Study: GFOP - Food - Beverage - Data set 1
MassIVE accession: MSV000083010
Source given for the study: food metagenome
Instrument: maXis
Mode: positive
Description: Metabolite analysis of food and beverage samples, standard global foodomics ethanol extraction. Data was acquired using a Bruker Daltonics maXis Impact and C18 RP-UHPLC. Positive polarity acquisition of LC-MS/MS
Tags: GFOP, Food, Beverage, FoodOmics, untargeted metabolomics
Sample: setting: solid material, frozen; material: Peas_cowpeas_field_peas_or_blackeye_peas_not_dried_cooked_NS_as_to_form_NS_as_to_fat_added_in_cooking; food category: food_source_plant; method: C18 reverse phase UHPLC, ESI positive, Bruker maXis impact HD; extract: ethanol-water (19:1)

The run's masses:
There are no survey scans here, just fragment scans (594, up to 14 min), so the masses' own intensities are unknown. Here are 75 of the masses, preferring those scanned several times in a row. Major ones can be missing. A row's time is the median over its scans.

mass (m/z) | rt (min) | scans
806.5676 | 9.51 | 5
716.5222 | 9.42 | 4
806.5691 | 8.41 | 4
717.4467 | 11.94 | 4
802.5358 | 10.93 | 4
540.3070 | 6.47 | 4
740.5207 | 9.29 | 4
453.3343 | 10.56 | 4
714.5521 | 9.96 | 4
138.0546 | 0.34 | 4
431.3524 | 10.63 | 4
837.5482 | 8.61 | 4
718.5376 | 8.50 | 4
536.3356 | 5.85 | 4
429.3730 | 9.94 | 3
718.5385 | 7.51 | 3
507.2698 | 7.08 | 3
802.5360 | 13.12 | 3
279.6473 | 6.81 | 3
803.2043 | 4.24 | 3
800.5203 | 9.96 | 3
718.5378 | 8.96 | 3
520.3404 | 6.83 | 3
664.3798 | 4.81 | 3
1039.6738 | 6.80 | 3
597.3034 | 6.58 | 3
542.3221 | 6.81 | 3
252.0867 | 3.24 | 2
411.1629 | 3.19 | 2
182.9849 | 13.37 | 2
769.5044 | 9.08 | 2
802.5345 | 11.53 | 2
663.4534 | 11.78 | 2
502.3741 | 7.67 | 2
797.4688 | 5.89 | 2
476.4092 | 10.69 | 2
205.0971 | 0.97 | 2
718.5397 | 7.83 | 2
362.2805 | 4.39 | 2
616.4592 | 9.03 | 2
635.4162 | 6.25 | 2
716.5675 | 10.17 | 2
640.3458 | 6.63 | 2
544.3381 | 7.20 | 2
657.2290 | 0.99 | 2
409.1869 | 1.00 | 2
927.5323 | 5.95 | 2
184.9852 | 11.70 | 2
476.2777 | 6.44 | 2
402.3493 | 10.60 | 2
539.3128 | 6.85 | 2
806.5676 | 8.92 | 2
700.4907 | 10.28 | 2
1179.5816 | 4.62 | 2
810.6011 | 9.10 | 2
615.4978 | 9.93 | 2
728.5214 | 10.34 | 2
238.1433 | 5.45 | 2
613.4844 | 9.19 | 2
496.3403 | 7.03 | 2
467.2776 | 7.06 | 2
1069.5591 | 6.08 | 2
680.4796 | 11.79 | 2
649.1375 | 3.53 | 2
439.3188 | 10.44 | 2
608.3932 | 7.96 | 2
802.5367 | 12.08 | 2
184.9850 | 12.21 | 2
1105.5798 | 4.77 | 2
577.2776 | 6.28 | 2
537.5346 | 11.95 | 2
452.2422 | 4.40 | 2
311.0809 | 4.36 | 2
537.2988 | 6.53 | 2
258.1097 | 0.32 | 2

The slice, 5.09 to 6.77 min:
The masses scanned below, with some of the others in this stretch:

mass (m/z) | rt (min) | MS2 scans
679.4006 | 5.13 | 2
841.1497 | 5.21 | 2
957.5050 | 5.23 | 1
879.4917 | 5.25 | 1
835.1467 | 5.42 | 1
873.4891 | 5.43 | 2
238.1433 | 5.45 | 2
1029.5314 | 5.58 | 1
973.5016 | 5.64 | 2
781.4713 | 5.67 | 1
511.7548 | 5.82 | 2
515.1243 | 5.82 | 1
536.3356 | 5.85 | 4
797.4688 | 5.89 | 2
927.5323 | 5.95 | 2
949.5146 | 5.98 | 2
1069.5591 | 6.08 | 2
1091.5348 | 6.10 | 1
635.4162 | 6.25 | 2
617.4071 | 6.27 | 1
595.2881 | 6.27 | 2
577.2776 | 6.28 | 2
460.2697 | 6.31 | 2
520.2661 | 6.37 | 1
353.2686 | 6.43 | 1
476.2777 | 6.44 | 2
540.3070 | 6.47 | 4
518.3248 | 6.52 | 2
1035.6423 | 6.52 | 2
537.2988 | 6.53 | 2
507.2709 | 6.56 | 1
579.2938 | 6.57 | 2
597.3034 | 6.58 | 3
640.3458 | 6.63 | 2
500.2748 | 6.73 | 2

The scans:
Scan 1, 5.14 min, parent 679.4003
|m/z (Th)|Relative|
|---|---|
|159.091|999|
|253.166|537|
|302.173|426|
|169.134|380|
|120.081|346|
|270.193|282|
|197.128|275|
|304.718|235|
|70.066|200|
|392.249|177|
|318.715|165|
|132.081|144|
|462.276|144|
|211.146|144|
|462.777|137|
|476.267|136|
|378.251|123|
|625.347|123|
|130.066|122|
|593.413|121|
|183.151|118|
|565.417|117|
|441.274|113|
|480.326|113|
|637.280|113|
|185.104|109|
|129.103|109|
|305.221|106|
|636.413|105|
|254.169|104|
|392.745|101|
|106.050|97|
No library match. No confident formula. Small ions: 169.134 C9H17N2O+, 159.091 C10H11N2+, 132.081 C9H10N+, 129.103 C6H13N2O+, 120.081 C8H10N+, 106.050 C3H8NO3+, 70.066 C4H8N+.

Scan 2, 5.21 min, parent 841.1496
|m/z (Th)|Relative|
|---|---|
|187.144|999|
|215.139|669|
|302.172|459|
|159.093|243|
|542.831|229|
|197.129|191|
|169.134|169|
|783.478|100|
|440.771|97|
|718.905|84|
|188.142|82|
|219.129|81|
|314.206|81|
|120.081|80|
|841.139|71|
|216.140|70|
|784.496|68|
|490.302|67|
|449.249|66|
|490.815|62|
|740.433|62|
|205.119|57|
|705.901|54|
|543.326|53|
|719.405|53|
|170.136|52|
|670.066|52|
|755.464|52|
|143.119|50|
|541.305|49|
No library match. No confident formula. Small ions: 169.134 C9H17N2O+, 120.081 C8H10N+.

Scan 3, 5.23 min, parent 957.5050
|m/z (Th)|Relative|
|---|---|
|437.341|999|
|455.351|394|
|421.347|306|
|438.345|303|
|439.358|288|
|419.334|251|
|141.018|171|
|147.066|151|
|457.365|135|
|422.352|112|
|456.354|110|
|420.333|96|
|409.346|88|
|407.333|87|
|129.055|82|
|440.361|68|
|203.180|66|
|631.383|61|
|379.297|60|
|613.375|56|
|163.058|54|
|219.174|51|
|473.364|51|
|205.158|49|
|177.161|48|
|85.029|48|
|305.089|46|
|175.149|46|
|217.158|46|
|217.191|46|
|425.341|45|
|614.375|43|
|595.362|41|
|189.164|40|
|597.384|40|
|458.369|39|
Composition C48H77O19+; not identified further. Estimated probability 0.96.
Peak formulas, by exact mass:
- 85.029: C4H5O2+
- 129.055: C6H9O3+
- 141.018: C6H5O4+
- 147.066: C6H11O4+
- 175.149: C13H19+
- 189.164: C14H21+
- 203.180: C15H23+
- 205.158: C14H21O+
- 217.158: C15H21O+
- 219.174: C15H23O+
- 379.297: C27H39O+
- 407.333: C29H43O+
- 409.346: C29H45O+
- 419.334: C23H47O6+
- 421.347: C30H45O+
- 425.341: C29H45O2+
- 437.341: C30H45O2+
- 439.358: C30H47O2+
- 455.351: C30H47O3+
- 457.365: C30H49O3+
- 473.364: C30H49O4+
- 595.362: C36H51O7+
- 597.384: C29H57O12+
- 631.383: C36H55O9+

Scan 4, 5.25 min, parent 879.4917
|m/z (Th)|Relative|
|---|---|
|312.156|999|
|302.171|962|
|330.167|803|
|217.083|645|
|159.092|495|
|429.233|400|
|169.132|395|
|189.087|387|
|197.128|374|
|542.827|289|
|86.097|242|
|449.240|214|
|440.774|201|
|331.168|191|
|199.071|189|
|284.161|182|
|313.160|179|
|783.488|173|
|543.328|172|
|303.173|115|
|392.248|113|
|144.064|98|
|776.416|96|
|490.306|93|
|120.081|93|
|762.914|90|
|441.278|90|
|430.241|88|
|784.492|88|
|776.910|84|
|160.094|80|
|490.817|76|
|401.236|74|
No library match. No confident formula. Small ions: 159.092 C10H11N2+, 120.081 C8H10N+, 86.097 C5H12N+.

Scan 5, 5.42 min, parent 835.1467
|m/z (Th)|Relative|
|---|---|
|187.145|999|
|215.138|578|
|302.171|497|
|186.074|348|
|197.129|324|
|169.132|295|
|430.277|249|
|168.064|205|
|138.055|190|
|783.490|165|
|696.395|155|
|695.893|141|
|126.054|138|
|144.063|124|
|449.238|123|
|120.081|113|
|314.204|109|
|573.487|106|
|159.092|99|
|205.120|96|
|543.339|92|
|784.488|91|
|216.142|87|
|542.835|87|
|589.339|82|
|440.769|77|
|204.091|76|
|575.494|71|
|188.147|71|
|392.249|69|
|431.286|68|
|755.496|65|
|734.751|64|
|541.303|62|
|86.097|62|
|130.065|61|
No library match. No confident formula. Small ions: 130.065 C9H8N+, 120.081 C8H10N+, 86.097 C5H12N+.

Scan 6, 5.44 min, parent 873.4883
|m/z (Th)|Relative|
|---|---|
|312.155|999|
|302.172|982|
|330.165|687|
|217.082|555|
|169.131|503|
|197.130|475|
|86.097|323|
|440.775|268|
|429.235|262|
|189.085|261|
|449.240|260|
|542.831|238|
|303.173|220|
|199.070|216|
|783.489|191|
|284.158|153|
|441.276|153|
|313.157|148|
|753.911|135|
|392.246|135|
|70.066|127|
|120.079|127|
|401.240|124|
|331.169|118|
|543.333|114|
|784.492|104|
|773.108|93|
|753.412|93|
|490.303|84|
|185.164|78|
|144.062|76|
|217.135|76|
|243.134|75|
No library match. No confident formula. Small ions: 86.097 C5H12N+, 70.066 C4H8N+.

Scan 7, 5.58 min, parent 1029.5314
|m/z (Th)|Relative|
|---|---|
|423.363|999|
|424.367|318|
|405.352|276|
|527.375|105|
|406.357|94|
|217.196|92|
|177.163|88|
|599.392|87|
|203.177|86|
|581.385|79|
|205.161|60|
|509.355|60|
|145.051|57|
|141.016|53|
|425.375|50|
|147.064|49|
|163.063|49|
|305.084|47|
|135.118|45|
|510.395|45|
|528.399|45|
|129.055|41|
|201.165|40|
[M+H]+ of C51H80O21: Pisumsaponin I, CC1OC(OC2C(OC3C(OC4CCC5(C)C(CCC6(C)C5CC=C5C7CC(C)(C)CC(OC(=O)CC(=O)O)C7(C)CCC56C)C4(C)CO)OC(C(=O)O)C(O)C3O)OC(CO)C(O)C2O)C(O)C(O)C1O, or an isomer much like it. Estimated probability 0.90. Likely class: Prenol lipids.
Peak formulas, by exact mass:
- 129.055: C6H9O3+
- 177.163: C13H21+
- 217.196: C16H25+
- 405.352: C30H45+
- 423.363: C30H47O+
- 425.375: C30H49O+
- 599.392: C36H55O7+

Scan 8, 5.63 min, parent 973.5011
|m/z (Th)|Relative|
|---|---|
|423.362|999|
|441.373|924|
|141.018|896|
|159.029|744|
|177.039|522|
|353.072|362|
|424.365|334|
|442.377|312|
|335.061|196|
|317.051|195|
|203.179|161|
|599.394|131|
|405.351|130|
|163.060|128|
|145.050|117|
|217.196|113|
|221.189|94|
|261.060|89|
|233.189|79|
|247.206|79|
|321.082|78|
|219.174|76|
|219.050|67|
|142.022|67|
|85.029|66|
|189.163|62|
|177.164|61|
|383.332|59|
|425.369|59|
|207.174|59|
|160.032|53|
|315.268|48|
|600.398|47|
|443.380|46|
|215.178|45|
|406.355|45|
Ion C48H77O20+, likely [M+H]+ of C48H76O20; structure open. Estimated probability 0.99.
Peak formulas, by exact mass:
- 85.029: C4H5O2+
- 141.018: C6H5O4+
- 145.050: C6H9O4+
- 159.029: C6H7O5+
- 163.060: C6H11O5+
- 177.039: C6H9O6+
- 177.164: C13H21+
- 189.163: C14H21+
- 203.179: C15H23+
- 207.174: C14H23O+
- 215.178: C16H23+
- 217.196: C16H25+
- 219.050: C8H11O7+
- 219.174: C15H23O+
- 221.189: C15H25O+
- 233.189: C16H25O+
- 247.206: C17H27O+
- 261.060: C10H13O8+
- 315.268: C22H35O+
- 317.051: C12H13O10+
- 321.082: C12H17O10+
- 335.061: C12H15O11+
- 353.072: C12H17O12+
- 383.332: C27H43O+
- 405.351: C30H45+
- 423.362: C30H47O+
- 441.373: C30H49O2+
- 599.394: C36H55O7+

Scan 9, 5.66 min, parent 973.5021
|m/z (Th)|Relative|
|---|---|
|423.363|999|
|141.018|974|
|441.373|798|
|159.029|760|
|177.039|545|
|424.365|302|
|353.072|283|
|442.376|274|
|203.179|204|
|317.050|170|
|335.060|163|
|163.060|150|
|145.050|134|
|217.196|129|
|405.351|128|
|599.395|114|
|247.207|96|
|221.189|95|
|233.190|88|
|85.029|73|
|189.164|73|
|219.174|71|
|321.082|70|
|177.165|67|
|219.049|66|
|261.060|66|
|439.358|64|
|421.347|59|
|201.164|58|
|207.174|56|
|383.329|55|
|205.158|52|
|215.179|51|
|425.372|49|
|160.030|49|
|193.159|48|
Ion C48H77O20+, likely [M+H]+ of C48H76O20; structure open. Estimated probability 0.99.
Peak formulas, by exact mass:
- 85.029: C4H5O2+
- 141.018: C6H5O4+
- 145.050: C6H9O4+
- 159.029: C6H7O5+
- 163.060: C6H11O5+
- 177.039: C6H9O6+
- 189.164: C14H21+
- 193.159: C13H21O+
- 201.164: C15H21+
- 203.179: C15H23+
- 205.158: C14H21O+
- 207.174: C14H23O+
- 215.179: C16H23+
- 217.196: C16H25+
- 219.049: C8H11O7+
- 219.174: C15H23O+
- 221.189: C15H25O+
- 233.190: C16H25O+
- 247.207: C17H27O+
- 261.060: C10H13O8+
- 317.050: C12H13O10+
- 321.082: C12H17O10+
- 335.060: C12H15O11+
- 353.072: C12H17O12+
- 383.329: C27H43O+
- 405.351: C30H45+
- 421.347: C30H45O+
- 423.363: C30H47O+
- 439.358: C30H47O2+
- 441.373: C30H49O2+
- 599.395: C36H55O7+

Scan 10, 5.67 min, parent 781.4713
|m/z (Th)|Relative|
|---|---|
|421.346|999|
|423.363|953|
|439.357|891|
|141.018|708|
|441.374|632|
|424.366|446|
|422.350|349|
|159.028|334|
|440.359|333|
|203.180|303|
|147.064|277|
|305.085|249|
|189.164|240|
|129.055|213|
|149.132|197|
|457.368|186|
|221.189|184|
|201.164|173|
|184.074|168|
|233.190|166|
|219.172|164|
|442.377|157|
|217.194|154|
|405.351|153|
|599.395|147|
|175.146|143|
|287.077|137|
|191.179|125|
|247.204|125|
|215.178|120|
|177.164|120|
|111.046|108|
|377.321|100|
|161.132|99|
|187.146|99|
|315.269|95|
Ion C42H69O13+, likely [M+H]+ of C42H68O13; structure open. Estimated probability 0.91. Likely class: Prenol lipids.
Peak formulas, by exact mass:
- 129.055: C6H9O3+
- 141.018: C6H5O4+
- 147.064: C6H11O4+
- 149.132: C11H17+
- 159.028: C6H7O5+
- 161.132: C12H17+
- 177.164: C13H21+
- 189.164: C14H21+
- 191.179: C14H23+
- 201.164: C15H21+
- 203.180: C15H23+
- 217.194: C16H25+
- 221.189: C15H25O+
- 233.190: C16H25O+
- 287.077: C12H15O8+
- 305.085: C12H17O9+
- 315.269: C22H35O+
- 377.321: C28H41+
- 405.351: C30H45+
- 421.346: C30H45O+
- 423.363: C30H47O+
- 439.357: C30H47O2+
- 441.374: C30H49O2+
- 457.368: C30H49O3+
- 599.395: C36H55O7+

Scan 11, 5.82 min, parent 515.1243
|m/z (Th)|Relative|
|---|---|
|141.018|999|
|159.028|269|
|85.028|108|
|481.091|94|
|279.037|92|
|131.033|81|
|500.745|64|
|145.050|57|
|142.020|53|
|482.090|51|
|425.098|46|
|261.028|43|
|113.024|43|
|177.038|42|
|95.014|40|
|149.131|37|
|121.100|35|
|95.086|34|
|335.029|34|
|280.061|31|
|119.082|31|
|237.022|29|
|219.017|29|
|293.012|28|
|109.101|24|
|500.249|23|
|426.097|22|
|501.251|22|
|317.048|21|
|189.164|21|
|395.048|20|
Best ion formula, uncertain: C18H27O17+. Estimated probability 0.86.
Peak formulas, by exact mass:
- 85.028: C4H5O2+
- 131.033: C5H7O4+
- 141.018: C6H5O4+
- 145.050: C6H9O4+
- 159.028: C6H7O5+
- 177.038: C6H9O6+

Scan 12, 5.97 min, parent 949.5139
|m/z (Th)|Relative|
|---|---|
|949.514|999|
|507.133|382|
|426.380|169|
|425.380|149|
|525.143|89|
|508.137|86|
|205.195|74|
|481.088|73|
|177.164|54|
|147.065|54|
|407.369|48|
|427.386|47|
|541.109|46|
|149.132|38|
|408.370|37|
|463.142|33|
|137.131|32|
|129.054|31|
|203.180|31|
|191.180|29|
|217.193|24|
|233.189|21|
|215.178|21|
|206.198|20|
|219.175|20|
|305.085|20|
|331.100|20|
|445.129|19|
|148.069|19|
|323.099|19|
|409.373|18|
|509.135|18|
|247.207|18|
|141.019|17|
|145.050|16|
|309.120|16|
Likely CC1OC(OC2C(OC3C(OC4CCC5(C)C(CCC6(C)C5CC=C5C7CC(C)(C)CC(O)C7(C)CCC56C)C4(C)C)OC(C(=O)O)C(O)C3O)OC(CO)C(O)C2O)C(O)C(O)C1O or a close isomer (C48H78O17, [M+Na]+). Estimated probability 0.74.
Peak formulas, by exact mass:
- 129.054: C6H9O3+
- 145.050: C6H9O4+
- 147.065: C6H11O4+
- 149.132: C11H17+
- 177.164: C13H21+
- 191.180: C14H23+
- 203.180: C15H23+
- 205.195: C15H25+
- 219.175: C15H23O+
- 233.189: C16H25O+
- 331.100: C12H20NaO9+
- 407.369: C30H47+
- 425.380: C30H49O+
- 949.514: precursor
Structure candidates for C48H78O17 [M+Na]+, most likely first:
- CC1OC(OC2C(OC3C(OC4CCC5(C)C(CCC6(C)C5CC=C5C7CC(C)(C)CC(O)C7(C)CCC56C)C4(C)C)OC(C(=O)O)C(O)C3O)OC(CO)C(O)C2O)C(O)C(O)C1O, p=0.14
- other, p=0.86

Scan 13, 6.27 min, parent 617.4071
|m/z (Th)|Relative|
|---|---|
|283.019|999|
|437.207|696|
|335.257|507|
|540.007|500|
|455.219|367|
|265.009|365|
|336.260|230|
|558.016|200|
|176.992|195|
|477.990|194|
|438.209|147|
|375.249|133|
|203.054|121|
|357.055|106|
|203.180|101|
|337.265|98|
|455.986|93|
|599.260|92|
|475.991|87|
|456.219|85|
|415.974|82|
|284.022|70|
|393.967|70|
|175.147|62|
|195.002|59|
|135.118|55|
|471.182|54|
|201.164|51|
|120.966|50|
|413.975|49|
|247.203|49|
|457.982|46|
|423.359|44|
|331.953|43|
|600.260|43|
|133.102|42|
Best ion formula, uncertain: C36H57O8+. Another ion of the same compound would help confirm this. Much of the strong signal is not assigned to this ion.

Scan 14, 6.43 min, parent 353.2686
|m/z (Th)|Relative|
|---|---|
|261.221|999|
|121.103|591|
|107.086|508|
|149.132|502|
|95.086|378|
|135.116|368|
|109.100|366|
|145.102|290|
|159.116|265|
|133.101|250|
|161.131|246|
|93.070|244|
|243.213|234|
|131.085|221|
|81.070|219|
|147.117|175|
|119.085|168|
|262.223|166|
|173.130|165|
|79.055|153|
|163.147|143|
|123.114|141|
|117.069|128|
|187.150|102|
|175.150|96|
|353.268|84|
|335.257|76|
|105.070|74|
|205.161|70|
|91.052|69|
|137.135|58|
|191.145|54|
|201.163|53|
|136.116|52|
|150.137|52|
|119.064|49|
Ion C21H37O4+, likely [M+H]+ of C21H36O4; structure open. Estimated probability 0.93.
Peak formulas, by exact mass:
- 79.055: C6H7+
- 81.070: C6H9+
- 93.070: C7H9+
- 95.086: C7H11+
- 105.070: C8H9+
- 107.086: C8H11+
- 109.100: C8H13+
- 119.085: C9H11+
- 131.085: C10H11+
- 133.101: C10H13+
- 135.116: C10H15+
- 145.102: C11H13+
- 147.117: C11H15+
- 149.132: C11H17+
- 163.147: C12H19+
- 261.221: C18H29O+
- 335.257: C21H35O3+
- 353.268: precursor

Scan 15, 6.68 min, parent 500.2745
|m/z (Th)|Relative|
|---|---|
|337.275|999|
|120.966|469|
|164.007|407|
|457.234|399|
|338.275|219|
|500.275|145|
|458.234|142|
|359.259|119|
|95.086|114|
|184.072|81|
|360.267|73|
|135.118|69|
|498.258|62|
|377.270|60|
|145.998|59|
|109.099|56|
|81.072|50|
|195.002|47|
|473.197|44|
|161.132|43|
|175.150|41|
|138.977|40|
Composition C23H44NNaO7P+; not identified further. Estimated probability 1.00.
Peak formulas, by exact mass:
- 95.086: C7H11+
- 145.998: C2H6NNaO3P+
- 161.132: C12H17+
- 195.002: C3H9NaO6P+
- 337.275: C21H37O3+
- 360.267: C19H39NO3P+
- 457.234: C21H39NaO7P+
- 500.275: precursor

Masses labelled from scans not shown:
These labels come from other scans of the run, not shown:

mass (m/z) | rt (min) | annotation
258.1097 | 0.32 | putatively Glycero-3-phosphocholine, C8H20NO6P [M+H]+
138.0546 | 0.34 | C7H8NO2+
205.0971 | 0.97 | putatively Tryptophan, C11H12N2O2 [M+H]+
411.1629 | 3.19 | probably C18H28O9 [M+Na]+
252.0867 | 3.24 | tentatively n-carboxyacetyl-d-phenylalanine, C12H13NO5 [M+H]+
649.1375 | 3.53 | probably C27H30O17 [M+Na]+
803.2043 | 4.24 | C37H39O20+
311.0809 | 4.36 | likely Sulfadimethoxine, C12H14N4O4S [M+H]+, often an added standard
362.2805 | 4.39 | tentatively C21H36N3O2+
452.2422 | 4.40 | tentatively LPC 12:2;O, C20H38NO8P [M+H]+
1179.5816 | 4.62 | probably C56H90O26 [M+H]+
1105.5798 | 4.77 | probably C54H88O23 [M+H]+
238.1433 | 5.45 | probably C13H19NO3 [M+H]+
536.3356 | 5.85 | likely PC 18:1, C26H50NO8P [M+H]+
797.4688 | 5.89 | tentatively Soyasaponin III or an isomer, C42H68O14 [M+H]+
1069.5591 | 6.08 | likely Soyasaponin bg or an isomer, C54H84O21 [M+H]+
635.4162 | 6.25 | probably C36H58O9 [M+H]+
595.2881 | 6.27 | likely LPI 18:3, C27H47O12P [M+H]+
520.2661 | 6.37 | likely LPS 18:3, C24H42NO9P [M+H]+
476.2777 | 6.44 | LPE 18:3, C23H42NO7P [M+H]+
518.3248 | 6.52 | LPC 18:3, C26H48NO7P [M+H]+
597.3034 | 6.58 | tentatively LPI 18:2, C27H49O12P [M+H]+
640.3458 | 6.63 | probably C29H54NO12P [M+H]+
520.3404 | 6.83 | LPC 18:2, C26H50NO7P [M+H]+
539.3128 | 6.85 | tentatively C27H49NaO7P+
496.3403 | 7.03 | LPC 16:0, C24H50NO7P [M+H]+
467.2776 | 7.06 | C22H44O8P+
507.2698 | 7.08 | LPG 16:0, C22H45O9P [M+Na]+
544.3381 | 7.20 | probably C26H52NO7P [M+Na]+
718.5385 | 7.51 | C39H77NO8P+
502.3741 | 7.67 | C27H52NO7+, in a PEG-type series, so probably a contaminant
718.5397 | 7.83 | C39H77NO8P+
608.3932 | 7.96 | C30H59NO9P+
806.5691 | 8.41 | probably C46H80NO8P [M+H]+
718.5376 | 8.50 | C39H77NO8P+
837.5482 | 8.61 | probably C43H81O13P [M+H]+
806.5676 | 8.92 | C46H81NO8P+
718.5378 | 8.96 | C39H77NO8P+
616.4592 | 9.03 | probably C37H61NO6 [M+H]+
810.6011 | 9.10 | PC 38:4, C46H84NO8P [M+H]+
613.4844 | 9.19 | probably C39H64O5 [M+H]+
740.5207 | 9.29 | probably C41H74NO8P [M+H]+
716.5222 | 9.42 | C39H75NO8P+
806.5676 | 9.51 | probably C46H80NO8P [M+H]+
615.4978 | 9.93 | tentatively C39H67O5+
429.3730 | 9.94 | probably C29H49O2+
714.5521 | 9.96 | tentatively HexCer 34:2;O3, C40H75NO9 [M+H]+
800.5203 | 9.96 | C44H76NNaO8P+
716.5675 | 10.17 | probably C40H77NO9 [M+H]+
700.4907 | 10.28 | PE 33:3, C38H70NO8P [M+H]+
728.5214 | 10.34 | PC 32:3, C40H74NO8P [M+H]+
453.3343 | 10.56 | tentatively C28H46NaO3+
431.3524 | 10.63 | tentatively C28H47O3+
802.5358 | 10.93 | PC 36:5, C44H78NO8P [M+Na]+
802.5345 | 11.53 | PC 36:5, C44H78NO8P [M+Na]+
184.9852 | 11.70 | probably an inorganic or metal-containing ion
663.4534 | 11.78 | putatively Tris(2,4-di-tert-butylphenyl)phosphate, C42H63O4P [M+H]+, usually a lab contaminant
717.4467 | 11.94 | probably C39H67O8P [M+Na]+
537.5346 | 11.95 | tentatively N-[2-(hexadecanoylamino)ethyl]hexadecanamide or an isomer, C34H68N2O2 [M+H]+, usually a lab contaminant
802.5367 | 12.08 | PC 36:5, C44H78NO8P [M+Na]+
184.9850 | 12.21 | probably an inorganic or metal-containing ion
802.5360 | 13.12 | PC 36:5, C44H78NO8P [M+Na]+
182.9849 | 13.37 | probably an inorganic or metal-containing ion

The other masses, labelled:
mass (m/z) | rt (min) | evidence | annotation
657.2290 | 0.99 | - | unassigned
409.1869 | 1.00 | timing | probably [2M+H]+ of the molecule that gives 205.0971 (putatively Tryptophan)
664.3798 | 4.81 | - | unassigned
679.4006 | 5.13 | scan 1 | unassigned
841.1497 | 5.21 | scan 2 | unassigned
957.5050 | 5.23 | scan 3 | C48H77O19+
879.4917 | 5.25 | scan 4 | unassigned
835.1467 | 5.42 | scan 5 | unassigned
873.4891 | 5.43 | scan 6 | unassigned
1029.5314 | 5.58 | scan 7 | Pisumsaponin I or an isomer, C51H80O21 [M+H]+
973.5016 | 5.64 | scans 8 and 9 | probably C48H76O20 [M+H]+
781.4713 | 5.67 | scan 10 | probably C42H68O13 [M+H]+
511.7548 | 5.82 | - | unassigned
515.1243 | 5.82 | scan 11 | tentatively C18H27O17+
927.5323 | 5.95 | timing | probably [M+H]+ of the molecule that gives 949.5146 (C48H78O17)
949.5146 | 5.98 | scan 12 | likely CC1OC(OC2C(OC3C(OC4CCC5(C)C(CCC6(C)C5CC=C5C7CC(C)(C)CC(O)C7(C)CCC56C)C4(C)C)OC(C(=O)O)C(O)C3O)OC(CO)C(O)C2O)C(O)C(O)C1O or an isomer, C48H78O17 [M+Na]+
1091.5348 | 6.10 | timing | probably [M+Na]+ of the molecule that gives 1069.5591 (likely Soyasaponin bg or an isomer)
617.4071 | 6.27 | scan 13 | tentatively C36H57O8+ (the spectrum may be mixed)
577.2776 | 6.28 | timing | probably [M+H-H2O]+ of the molecule that gives 595.2881 (likely LPI 18:3)
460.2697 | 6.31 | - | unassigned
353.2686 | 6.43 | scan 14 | probably C21H36O4 [M+H]+
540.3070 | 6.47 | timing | probably [M+Na]+ of the molecule that gives 518.3248 (LPC 18:3)
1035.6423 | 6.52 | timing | probably [2M+H]+ of the molecule that gives 518.3248 (LPC 18:3)
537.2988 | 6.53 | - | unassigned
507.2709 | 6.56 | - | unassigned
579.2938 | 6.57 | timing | probably [M+H-H2O]+ of the molecule that gives 597.3034 (tentatively LPI 18:2)
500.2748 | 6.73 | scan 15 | C23H44NNaO7P+
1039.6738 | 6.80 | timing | probably [2M+H]+ of the molecule that gives 520.3404 (LPC 18:2)
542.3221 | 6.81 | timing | probably [M+Na]+ of the molecule that gives 520.3404 (LPC 18:2)
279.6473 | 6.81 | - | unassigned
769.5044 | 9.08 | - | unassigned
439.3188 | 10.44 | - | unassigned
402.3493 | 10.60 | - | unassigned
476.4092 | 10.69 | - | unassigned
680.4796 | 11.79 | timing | probably [M+NH4]+ of the molecule that gives 663.4534 (putatively Tris(2,4-di-tert-butylphenyl)phosphate), usually a lab contaminant

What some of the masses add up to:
- At 0.97 min, 2 masses probably come from one molecule, putatively Tryptophan (C11H12N2O2): 205.0971 [M+H]+ and 409.1869 [2M+H]+.
- At 5.98 min, 2 masses probably come from one molecule, likely CC1OC(OC2C(OC3C(OC4CCC5(C)C(CCC6(C)C5CC=C5C7CC(C)(C)CC(O)C7(C)CCC56C)C4(C)C)OC(C(=O)O)C(O)C3O)OC(CO)C(O)C2O)C(O)C(O)C1O or an isomer (C48H78O17): 949.5146 [M+Na]+ and 927.5323 [M+H]+.
- At 6.08 min, 2 masses probably come from one molecule, likely Soyasaponin bg or an isomer (C54H84O21): 1069.5591 [M+H]+ and 1091.5348 [M+Na]+.
- At 6.27 min, 2 masses probably come from one molecule, likely LPI 18:3 (C27H47O12P): 595.2881 [M+H]+ and 577.2776 [M+H-H2O]+.
- At 6.52 min, 3 masses probably come from one molecule, LPC 18:3 (C26H48NO7P): 518.3248 [M+H]+, 540.3070 [M+Na]+ and 1035.6423 [2M+H]+.
- At 6.58 min, 2 masses probably come from one molecule, tentatively LPI 18:2 (C27H49O12P): 597.3034 [M+H]+ and 579.2938 [M+H-H2O]+.
- At 6.83 min, 3 masses probably come from one molecule, LPC 18:2 (C26H50NO7P): 520.3404 [M+H]+, 542.3221 [M+Na]+ and 1039.6738 [2M+H]+.
- At 11.78 min, 2 masses probably come from one molecule, putatively Tris(2,4-di-tert-butylphenyl)phosphate (C42H63O4P), usually a lab contaminant: 663.4534 [M+H]+ and 680.4796 [M+NH4]+.